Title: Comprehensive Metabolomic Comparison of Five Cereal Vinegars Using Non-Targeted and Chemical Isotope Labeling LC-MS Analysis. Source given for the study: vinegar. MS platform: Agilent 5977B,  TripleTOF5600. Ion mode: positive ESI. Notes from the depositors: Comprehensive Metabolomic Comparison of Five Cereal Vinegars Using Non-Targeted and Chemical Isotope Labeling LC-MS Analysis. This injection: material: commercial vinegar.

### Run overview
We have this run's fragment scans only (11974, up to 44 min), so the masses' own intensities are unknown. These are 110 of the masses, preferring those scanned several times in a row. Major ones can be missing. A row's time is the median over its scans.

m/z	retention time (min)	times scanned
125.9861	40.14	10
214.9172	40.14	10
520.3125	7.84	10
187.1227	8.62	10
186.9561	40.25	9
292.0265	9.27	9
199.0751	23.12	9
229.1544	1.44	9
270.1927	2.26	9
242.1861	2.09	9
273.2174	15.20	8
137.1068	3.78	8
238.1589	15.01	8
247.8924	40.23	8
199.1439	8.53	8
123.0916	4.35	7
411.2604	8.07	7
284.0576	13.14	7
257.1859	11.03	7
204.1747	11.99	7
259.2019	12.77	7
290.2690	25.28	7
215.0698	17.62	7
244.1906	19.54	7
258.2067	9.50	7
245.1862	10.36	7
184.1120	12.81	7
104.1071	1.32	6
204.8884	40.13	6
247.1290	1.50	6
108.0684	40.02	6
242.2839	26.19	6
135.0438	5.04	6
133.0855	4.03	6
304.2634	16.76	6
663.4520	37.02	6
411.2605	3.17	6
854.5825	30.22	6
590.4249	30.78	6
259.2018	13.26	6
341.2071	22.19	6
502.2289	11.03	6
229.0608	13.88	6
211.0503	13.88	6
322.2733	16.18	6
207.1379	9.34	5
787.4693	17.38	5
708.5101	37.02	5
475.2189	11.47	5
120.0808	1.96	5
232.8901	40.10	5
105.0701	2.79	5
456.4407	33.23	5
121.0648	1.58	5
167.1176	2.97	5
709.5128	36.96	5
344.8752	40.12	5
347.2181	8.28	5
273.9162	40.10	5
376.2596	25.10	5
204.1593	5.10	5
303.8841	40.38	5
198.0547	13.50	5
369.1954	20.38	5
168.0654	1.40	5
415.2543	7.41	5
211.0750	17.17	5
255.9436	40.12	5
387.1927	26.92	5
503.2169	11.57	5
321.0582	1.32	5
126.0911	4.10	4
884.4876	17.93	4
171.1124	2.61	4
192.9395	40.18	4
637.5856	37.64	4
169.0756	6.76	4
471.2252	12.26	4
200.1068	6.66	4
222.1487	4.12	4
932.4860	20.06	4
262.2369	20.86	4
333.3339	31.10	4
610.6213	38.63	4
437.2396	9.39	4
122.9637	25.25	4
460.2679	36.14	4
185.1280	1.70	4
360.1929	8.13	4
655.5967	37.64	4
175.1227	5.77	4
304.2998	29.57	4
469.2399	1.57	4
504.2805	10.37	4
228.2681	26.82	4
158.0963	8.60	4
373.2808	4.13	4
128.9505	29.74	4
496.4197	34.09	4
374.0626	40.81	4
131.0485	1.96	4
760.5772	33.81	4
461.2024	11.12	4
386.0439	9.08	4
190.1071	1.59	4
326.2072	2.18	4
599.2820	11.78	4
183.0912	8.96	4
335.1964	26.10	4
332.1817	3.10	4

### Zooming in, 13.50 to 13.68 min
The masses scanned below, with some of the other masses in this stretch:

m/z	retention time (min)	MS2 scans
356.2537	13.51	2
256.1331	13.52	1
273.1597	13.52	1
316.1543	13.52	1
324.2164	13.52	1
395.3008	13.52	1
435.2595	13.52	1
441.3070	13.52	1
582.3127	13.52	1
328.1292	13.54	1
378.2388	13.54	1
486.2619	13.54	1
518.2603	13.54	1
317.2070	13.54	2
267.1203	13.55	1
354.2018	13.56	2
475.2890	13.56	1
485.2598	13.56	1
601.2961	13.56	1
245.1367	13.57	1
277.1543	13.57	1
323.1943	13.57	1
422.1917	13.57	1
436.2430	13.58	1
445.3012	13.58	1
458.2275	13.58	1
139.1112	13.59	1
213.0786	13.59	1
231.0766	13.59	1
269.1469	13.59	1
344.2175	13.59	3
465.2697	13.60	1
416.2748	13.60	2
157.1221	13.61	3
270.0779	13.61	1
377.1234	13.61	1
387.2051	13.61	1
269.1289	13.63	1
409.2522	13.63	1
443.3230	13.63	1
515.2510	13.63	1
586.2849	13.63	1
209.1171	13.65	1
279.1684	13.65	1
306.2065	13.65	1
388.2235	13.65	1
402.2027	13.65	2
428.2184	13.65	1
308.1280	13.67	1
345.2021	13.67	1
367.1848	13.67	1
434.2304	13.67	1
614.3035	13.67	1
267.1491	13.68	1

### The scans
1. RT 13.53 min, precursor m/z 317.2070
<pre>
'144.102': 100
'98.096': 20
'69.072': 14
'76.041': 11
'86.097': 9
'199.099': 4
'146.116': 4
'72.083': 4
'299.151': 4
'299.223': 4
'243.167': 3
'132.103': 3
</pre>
Likely formula C15H28N2O5 ([M+H]+, ion C15H29N2O5+).
Assigned peaks:
  144.102 C7H14NO2+ (loss of C8H15NO3)
  98.096 C6H12N+
  86.097 C5H12N+

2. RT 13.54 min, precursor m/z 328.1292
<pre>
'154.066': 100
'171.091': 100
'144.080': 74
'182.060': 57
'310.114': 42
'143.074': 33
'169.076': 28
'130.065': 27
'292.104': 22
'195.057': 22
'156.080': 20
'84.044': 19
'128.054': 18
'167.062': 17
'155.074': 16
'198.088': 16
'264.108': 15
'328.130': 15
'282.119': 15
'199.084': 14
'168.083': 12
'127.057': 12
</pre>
Likely formula C17H17N3O4 ([M+H]+, ion C17H18N3O4+).
Assigned peaks:
  328.130 precursor
  199.084 C9H13NO4+•
  198.088 C8H12N3O3+ (loss of C9H6O)
  195.057 C12H7N2O+ (loss of C5H11NO3)
  182.060 C12H8NO+ (loss of C5H10N2O3)
  171.091 C11H11N2+ (loss of C6H7NO4)
  169.076 C11H9N2+ (loss of C6H9NO4)
  167.062 C11H7N2+ (loss of C6H11NO4)
  156.080 C11H10N+ (loss of C6H8N2O4)
  155.074 C11H9N+•
  154.066 C11H8N+ (loss of C6H10N2O4)
  144.080 C10H10N+ (loss of C7H8N2O4)
  143.074 C10H9N+•
  130.065 C9H8N+ (loss of C8H10N2O4)
  84.044 C4H6NO+

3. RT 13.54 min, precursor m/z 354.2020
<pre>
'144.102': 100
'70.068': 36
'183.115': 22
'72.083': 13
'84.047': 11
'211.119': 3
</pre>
Best ion formula, uncertain: C17H28N3O5+. The call may need more than this one scan.
Assigned peaks:
  144.102 C7H14NO2+

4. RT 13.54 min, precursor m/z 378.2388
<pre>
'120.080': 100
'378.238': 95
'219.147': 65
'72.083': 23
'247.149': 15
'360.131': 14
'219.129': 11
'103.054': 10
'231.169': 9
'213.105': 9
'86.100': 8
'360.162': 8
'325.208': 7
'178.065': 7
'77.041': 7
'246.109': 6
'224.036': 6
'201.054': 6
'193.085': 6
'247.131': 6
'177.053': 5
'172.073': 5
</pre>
Likely formula C20H31N3O4 ([M+H]+, ion C20H32N3O4+).
Chance of each structure for C20H31N3O4 [M+H]+:
  Phe-Val-Leu, CC(C)CC(NC(=O)C(NC(=O)C(N)Cc1ccccc1)C(C)C)C(=O)O 15%
  Phe-Val-Ile, CCC(C)C(NC(=O)C(NC(=O)C(N)Cc1ccccc1)C(C)C)C(=O)O 8%
  other 77%
Assigned peaks:
  378.238 precursor
  247.149 C19H19+
  201.054 C12H9O3+
  178.065 C13H8N+
  120.080 C8H10N+
  103.054 C8H7+

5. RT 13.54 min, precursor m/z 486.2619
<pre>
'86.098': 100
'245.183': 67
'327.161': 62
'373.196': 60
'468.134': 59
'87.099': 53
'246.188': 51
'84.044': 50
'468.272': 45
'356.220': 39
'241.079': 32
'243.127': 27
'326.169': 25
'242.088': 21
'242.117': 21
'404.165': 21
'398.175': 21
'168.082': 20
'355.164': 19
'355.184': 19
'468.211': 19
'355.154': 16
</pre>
Best ion formula, uncertain: C22H37N4O8+. What was isolated is the M+1 isotope of that ion.

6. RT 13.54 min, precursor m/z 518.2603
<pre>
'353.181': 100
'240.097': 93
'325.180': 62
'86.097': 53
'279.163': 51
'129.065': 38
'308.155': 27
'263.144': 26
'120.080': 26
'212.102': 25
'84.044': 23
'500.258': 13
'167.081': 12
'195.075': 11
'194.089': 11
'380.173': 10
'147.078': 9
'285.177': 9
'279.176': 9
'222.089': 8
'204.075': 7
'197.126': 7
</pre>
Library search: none. No formula scored well. Small ions: 86.097 C5H12N+, 84.044 C4H6NO+. Possible markers: 86.097 (leucine or isoleucine immonium), 84.044 (glutamate or glutamine fragment).

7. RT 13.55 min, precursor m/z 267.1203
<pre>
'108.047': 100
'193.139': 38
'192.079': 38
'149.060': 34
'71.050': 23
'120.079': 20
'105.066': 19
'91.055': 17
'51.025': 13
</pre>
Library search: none. No formula scored well. Small ions: 91.055 C7H7+, 71.050 C4H7O+. Possible markers: 91.055 (benzyl or tropylium).

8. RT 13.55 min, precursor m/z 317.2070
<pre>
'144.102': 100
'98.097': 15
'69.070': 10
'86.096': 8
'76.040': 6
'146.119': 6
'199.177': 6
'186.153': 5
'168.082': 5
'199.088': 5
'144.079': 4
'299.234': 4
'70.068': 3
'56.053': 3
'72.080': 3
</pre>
Likely formula C15H28N2O5 ([M+H]+, ion C15H29N2O5+). Likely class: Carboxylic acids and derivatives.
Assigned peaks:
  168.082 C12H10N+
  146.119 C7H16NO2+ (loss of C8H13NO3)
  144.102 C7H14NO2+ (loss of C8H15NO3)
  98.097 C6H12N+
  86.096 C5H12N+
  76.040 C2H6NO2+
  69.070 C5H9+

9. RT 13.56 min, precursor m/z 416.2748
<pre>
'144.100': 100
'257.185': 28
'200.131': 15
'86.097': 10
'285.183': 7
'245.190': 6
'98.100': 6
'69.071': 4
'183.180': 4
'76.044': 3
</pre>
Likely formula C20H37N3O6 ([M+H]+, ion C20H38N3O6+). Much of the strong signal is not assigned to this ion.

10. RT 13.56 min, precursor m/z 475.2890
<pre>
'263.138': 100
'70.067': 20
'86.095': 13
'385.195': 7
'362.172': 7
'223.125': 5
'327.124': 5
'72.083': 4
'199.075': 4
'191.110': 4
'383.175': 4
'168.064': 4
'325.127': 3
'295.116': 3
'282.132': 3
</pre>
Likely formula C25H38N4O5 ([M+H]+, ion C25H39N4O5+). Likely class: Polypeptides.
Assigned peaks:
  362.172 C18H24N3O5+ (loss of C7H15N)
  263.138 C14H19N2O3+
  223.125 C15H15N2+

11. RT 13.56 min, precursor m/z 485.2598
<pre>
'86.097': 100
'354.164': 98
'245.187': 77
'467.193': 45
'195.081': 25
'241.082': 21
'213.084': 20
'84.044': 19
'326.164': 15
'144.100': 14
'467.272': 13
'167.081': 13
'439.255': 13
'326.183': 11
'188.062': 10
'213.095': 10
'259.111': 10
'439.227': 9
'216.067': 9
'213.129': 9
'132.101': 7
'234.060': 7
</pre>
Composition C22H37N4O8+; not identified further. Likely class: Polypeptides.
Assigned peaks:
  439.255 C21H35N4O6+ (loss of CH2O2)
  326.183 C13H28NO8+ (loss of C9H9N3)
  326.164 C19H22N2O3+•
  259.111 C19H15O+
  245.187 C12H25N2O3+
  241.082 C10H13N2O5+
  234.060 C8H12NO7+
  216.067 C12H10NO3+
  213.129 C15H17O+
  213.084 C4H13N4O6+
  195.081 C14H11O+
  188.062 C15H8+•
  167.081 C8H11N2O2+
  86.097 C5H12N+
  84.044 C4H6NO+

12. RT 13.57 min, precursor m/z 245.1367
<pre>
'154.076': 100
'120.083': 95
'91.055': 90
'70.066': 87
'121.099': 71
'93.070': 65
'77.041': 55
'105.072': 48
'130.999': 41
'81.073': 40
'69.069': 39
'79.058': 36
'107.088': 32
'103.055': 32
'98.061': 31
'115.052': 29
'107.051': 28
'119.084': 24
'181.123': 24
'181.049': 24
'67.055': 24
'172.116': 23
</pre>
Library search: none. No formula scored well. Small ions: 103.055 C8H7+, 98.061 C5H8NO+, 93.070 C7H9+, 91.055 C7H7+, 70.066 C4H8N+, 69.069 C5H9+, 67.055 C5H7+. Possible markers: 91.055 (benzyl or tropylium), 70.066 (proline immonium).

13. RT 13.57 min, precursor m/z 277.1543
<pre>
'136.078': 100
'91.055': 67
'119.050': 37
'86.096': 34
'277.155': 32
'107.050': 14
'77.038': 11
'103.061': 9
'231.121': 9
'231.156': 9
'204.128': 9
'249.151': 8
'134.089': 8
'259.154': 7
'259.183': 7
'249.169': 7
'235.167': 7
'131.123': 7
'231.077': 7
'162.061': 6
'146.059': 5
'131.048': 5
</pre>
Likely formula C15H20N2O3 ([M+H]+, ion C15H21N2O3+). Likely class: Carboxylic acids and derivatives.
Chance of each structure for C15H20N2O3 [M+H]+:
  Cyclo(Tyr-Leu), CC(C)CC1NC(=O)C(Cc2ccc(O)cc2)NC1=O 19%
  CCC(C)C1NC(=O)C(Cc2ccc(O)cc2)NC1=O 10%
  other 71%
Assigned peaks:
  277.155 precursor
  146.059 C9H8NO+ (loss of C6H13NO2)
  119.050 C8H7O+ (loss of C7H14N2O2)
  107.050 C7H7O+ (loss of C8H14N2O2)
  91.055 C7H7+ (loss of C8H14N2O3)
  86.096 C5H12N+ (loss of C10H9NO3)
  77.038 C6H5+

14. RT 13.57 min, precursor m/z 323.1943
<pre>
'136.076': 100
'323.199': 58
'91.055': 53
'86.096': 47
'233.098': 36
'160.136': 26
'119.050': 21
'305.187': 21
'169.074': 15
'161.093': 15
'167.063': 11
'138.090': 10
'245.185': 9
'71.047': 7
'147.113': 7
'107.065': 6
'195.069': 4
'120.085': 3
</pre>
Likely formula C17H26N2O4 ([M+H]+, ion C17H27N2O4+). Likely class: Carboxylic acids and derivatives.
Chance of each structure for C17H26N2O4 [M+H]+:
  CCOC(=O)C(CC(C)C)NC(=O)C(N)Cc1ccc(O)cc1 16%
  other 84%
Assigned peaks:
  323.199 precursor
  305.187 C17H25N2O3+ (loss of H2O)
  169.074 C8H11NO3+•
  161.093 C6H13N2O3+ (loss of C11H14O)
  147.113 C6H15N2O2+ (loss of C11H12O2)
  136.076 C8H10NO+ (loss of C9H17NO3)
  119.050 C8H7O+
  91.055 C7H7+
  86.096 C5H12N+

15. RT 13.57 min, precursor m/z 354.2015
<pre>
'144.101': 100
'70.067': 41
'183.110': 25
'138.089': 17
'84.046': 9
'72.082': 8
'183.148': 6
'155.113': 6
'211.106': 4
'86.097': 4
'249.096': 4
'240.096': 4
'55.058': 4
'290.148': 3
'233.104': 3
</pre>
Best ion formula, uncertain: C17H28N3O5+. The call may need more than this one scan.
Assigned peaks:
  183.148 C10H19N2O+ (loss of C7H9NO4)
  144.101 C7H14NO2+
  86.097 C5H12N+
  84.046 C4H6NO+

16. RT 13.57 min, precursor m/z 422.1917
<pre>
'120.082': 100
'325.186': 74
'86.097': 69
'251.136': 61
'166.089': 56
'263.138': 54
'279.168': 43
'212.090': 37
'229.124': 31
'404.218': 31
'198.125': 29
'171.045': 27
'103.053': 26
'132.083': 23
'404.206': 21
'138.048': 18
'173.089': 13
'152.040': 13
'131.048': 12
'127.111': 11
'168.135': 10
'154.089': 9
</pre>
Best ion formula, uncertain: C20H28N3O7+.
Assigned peaks:
  263.138 C14H19N2O3+ (loss of C6H9NO4)
  229.124 C15H17O2+ (loss of C5H11N3O5)
  171.045 C11H7O2+
  131.048 C9H7O+
  120.082 C8H10N+
  103.053 C8H7+
  86.097 C5H12N+

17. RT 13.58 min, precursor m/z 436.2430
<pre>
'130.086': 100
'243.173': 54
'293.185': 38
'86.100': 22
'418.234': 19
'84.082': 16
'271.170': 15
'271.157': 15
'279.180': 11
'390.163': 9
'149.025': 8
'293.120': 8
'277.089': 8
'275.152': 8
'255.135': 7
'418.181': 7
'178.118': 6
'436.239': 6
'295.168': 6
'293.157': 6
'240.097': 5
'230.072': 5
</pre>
Best ion formula, uncertain: C22H34N3O6+.
Chance of each structure for C22H33N3O6 [M+H]+:
  CCOC(=O)CCC(N)C(=O)NC(C(=O)NC(Cc1ccccc1)C(=O)O)C(C)CC (in silico) 10%
  other 90%
Assigned peaks:
  418.234 C22H32N3O5+ (loss of H2O)
  295.168 C20H23O2+
  293.120 C19H17O3+
  279.180 C13H27O6+ (loss of C9H7N3)
  271.170 C18H23O2+ (loss of C4H11N3O4)
  271.157 C17H21NO2+•
  255.135 C12H19N2O4+ (loss of C10H15NO2)
  243.173 C15H21N3+•
  240.097 C10H14N3O4+ (loss of C12H20O2)
  230.072 C15H8N3+
  178.118 C6H16N3O3+
  149.025 C8H5O3+
  130.086 C6H12NO2+
  84.082 C5H10N+

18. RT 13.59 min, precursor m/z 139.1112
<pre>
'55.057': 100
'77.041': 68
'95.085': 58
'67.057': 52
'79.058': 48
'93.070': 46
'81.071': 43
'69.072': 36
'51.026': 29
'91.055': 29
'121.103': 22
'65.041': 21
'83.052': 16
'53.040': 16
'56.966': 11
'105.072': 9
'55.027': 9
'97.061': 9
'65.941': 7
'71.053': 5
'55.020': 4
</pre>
Composition C9H15O+; not identified further. This ion alone may not settle the call. Much of the strong signal is not assigned to this ion.

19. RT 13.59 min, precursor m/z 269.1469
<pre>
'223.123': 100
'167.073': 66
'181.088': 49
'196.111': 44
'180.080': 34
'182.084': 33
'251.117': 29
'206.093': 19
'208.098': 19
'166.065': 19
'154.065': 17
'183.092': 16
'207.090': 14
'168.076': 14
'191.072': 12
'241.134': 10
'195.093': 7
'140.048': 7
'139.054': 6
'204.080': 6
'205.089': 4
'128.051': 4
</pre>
Reads as calcium adduct ion (CaC13H27NS+).

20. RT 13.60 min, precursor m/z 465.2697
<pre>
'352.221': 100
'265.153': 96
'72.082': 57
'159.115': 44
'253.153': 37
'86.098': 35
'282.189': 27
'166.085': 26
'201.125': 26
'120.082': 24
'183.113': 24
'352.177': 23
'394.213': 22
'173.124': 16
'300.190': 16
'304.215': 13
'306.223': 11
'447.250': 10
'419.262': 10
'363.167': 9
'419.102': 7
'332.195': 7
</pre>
Likely formula C23H36N4O6 ([M+H]+, ion C23H37N4O6+).
Assigned peaks:
  394.213 C23H28N3O3+
  363.167 C17H23N4O5+ (loss of C6H14O)
  352.221 C18H30N3O4+ (loss of C5H7NO2)
  352.177 C18H26NO6+ (loss of C5H11N3)
  306.223 C22H28N+
  304.215 C18H28N2O2+•
  300.190 C14H26N3O4+ (loss of C9H11NO2)
  201.125 C9H17N2O3+
  183.113 C9H15N2O2+
  86.098 C5H12N+

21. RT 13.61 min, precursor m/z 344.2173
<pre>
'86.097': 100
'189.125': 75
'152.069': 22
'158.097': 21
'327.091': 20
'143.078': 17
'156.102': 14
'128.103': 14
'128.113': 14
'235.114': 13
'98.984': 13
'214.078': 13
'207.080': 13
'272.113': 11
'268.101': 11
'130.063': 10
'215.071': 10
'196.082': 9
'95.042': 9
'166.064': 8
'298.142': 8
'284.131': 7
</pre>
Best ion formula, uncertain: C16H30N3O5+.
Assigned peaks:
  189.125 C11H15N3+•
  166.064 C12H8N+
  158.097 C11H12N+
  156.102 C8H14NO2+ (loss of C8H16N2O3)
  86.097 C5H12N+

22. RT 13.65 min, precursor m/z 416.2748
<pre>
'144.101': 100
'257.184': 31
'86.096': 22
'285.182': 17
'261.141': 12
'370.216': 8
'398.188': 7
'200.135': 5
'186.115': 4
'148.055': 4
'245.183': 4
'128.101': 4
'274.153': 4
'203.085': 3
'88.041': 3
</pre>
Likely formula C20H37N3O6 ([M+H]+, ion C20H38N3O6+).
Assigned peaks:
  285.182 C14H25N2O4+ (loss of C6H13NO2)
  144.101 C7H14NO2+
  86.096 C5H12N+

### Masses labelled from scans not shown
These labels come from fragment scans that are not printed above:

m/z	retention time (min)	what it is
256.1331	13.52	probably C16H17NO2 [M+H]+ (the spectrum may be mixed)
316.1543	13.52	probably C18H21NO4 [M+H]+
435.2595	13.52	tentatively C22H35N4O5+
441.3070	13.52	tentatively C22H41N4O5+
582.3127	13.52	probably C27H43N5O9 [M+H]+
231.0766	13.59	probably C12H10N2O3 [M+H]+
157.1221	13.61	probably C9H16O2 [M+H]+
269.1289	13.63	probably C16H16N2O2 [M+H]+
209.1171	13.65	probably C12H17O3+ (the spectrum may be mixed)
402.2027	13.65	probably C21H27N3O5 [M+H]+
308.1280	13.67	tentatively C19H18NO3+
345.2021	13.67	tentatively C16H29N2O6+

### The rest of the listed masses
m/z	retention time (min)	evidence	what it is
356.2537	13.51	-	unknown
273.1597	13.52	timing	probably [M+NH4]+ of the molecule that gives 256.1331 (C16H17NO2)
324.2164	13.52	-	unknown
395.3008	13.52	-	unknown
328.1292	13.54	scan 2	probably C17H17N3O4 [M+H]+
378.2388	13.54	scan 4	probably C20H31N3O4 [M+H]+
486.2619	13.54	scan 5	perhaps an isotope peak of C22H37N4O8+
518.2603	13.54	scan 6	unknown
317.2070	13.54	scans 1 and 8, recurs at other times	probably C15H28N2O5 [M+H]+ (perhaps background, or a peak's tail)
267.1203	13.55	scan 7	unknown
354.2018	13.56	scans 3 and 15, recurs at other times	tentatively C17H28N3O5+ (perhaps background, or a peak's tail)
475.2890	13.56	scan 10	probably C25H38N4O5 [M+H]+
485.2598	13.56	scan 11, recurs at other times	C22H37N4O8+ (perhaps background, or a peak's tail)
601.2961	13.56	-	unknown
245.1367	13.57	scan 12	unknown
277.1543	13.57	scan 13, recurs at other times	probably C15H20N2O3 [M+H]+ (perhaps background, or a peak's tail)
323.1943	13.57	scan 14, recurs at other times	probably C17H26N2O4 [M+H]+ (perhaps background, or a peak's tail)
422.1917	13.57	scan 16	tentatively C20H28N3O7+
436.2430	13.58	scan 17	tentatively C22H34N3O6+
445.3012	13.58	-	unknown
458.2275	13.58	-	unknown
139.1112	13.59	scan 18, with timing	probably [M+H-H2O]+ of the molecule that gives 157.1221 (C9H16O2)
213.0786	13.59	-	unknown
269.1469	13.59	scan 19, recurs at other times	probably a calcium adduct ion (perhaps background, or a peak's tail)
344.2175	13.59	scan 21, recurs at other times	tentatively C16H30N3O5+ (perhaps background, or a peak's tail)
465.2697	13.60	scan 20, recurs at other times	probably C23H36N4O6 [M+H]+ (perhaps background, or a peak's tail)
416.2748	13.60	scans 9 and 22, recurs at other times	probably C20H37N3O6 [M+H]+ (the spectrum may be mixed) (perhaps background, or a peak's tail)
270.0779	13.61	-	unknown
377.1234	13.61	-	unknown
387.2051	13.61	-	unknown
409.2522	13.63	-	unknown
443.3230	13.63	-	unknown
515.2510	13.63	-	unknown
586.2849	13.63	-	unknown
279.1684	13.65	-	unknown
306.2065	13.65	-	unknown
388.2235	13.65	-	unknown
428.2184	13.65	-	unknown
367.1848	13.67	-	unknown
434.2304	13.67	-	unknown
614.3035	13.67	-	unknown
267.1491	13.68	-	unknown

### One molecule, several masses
- At 13.52 min, 2 masses probably come from one molecule, C16H17NO2: 256.1331 [M+H]+ and 273.1597 [M+NH4]+.
- At 13.61 min, 2 masses probably come from one molecule, C9H16O2: 157.1221 [M+H]+ and 139.1112 [M+H-H2O]+.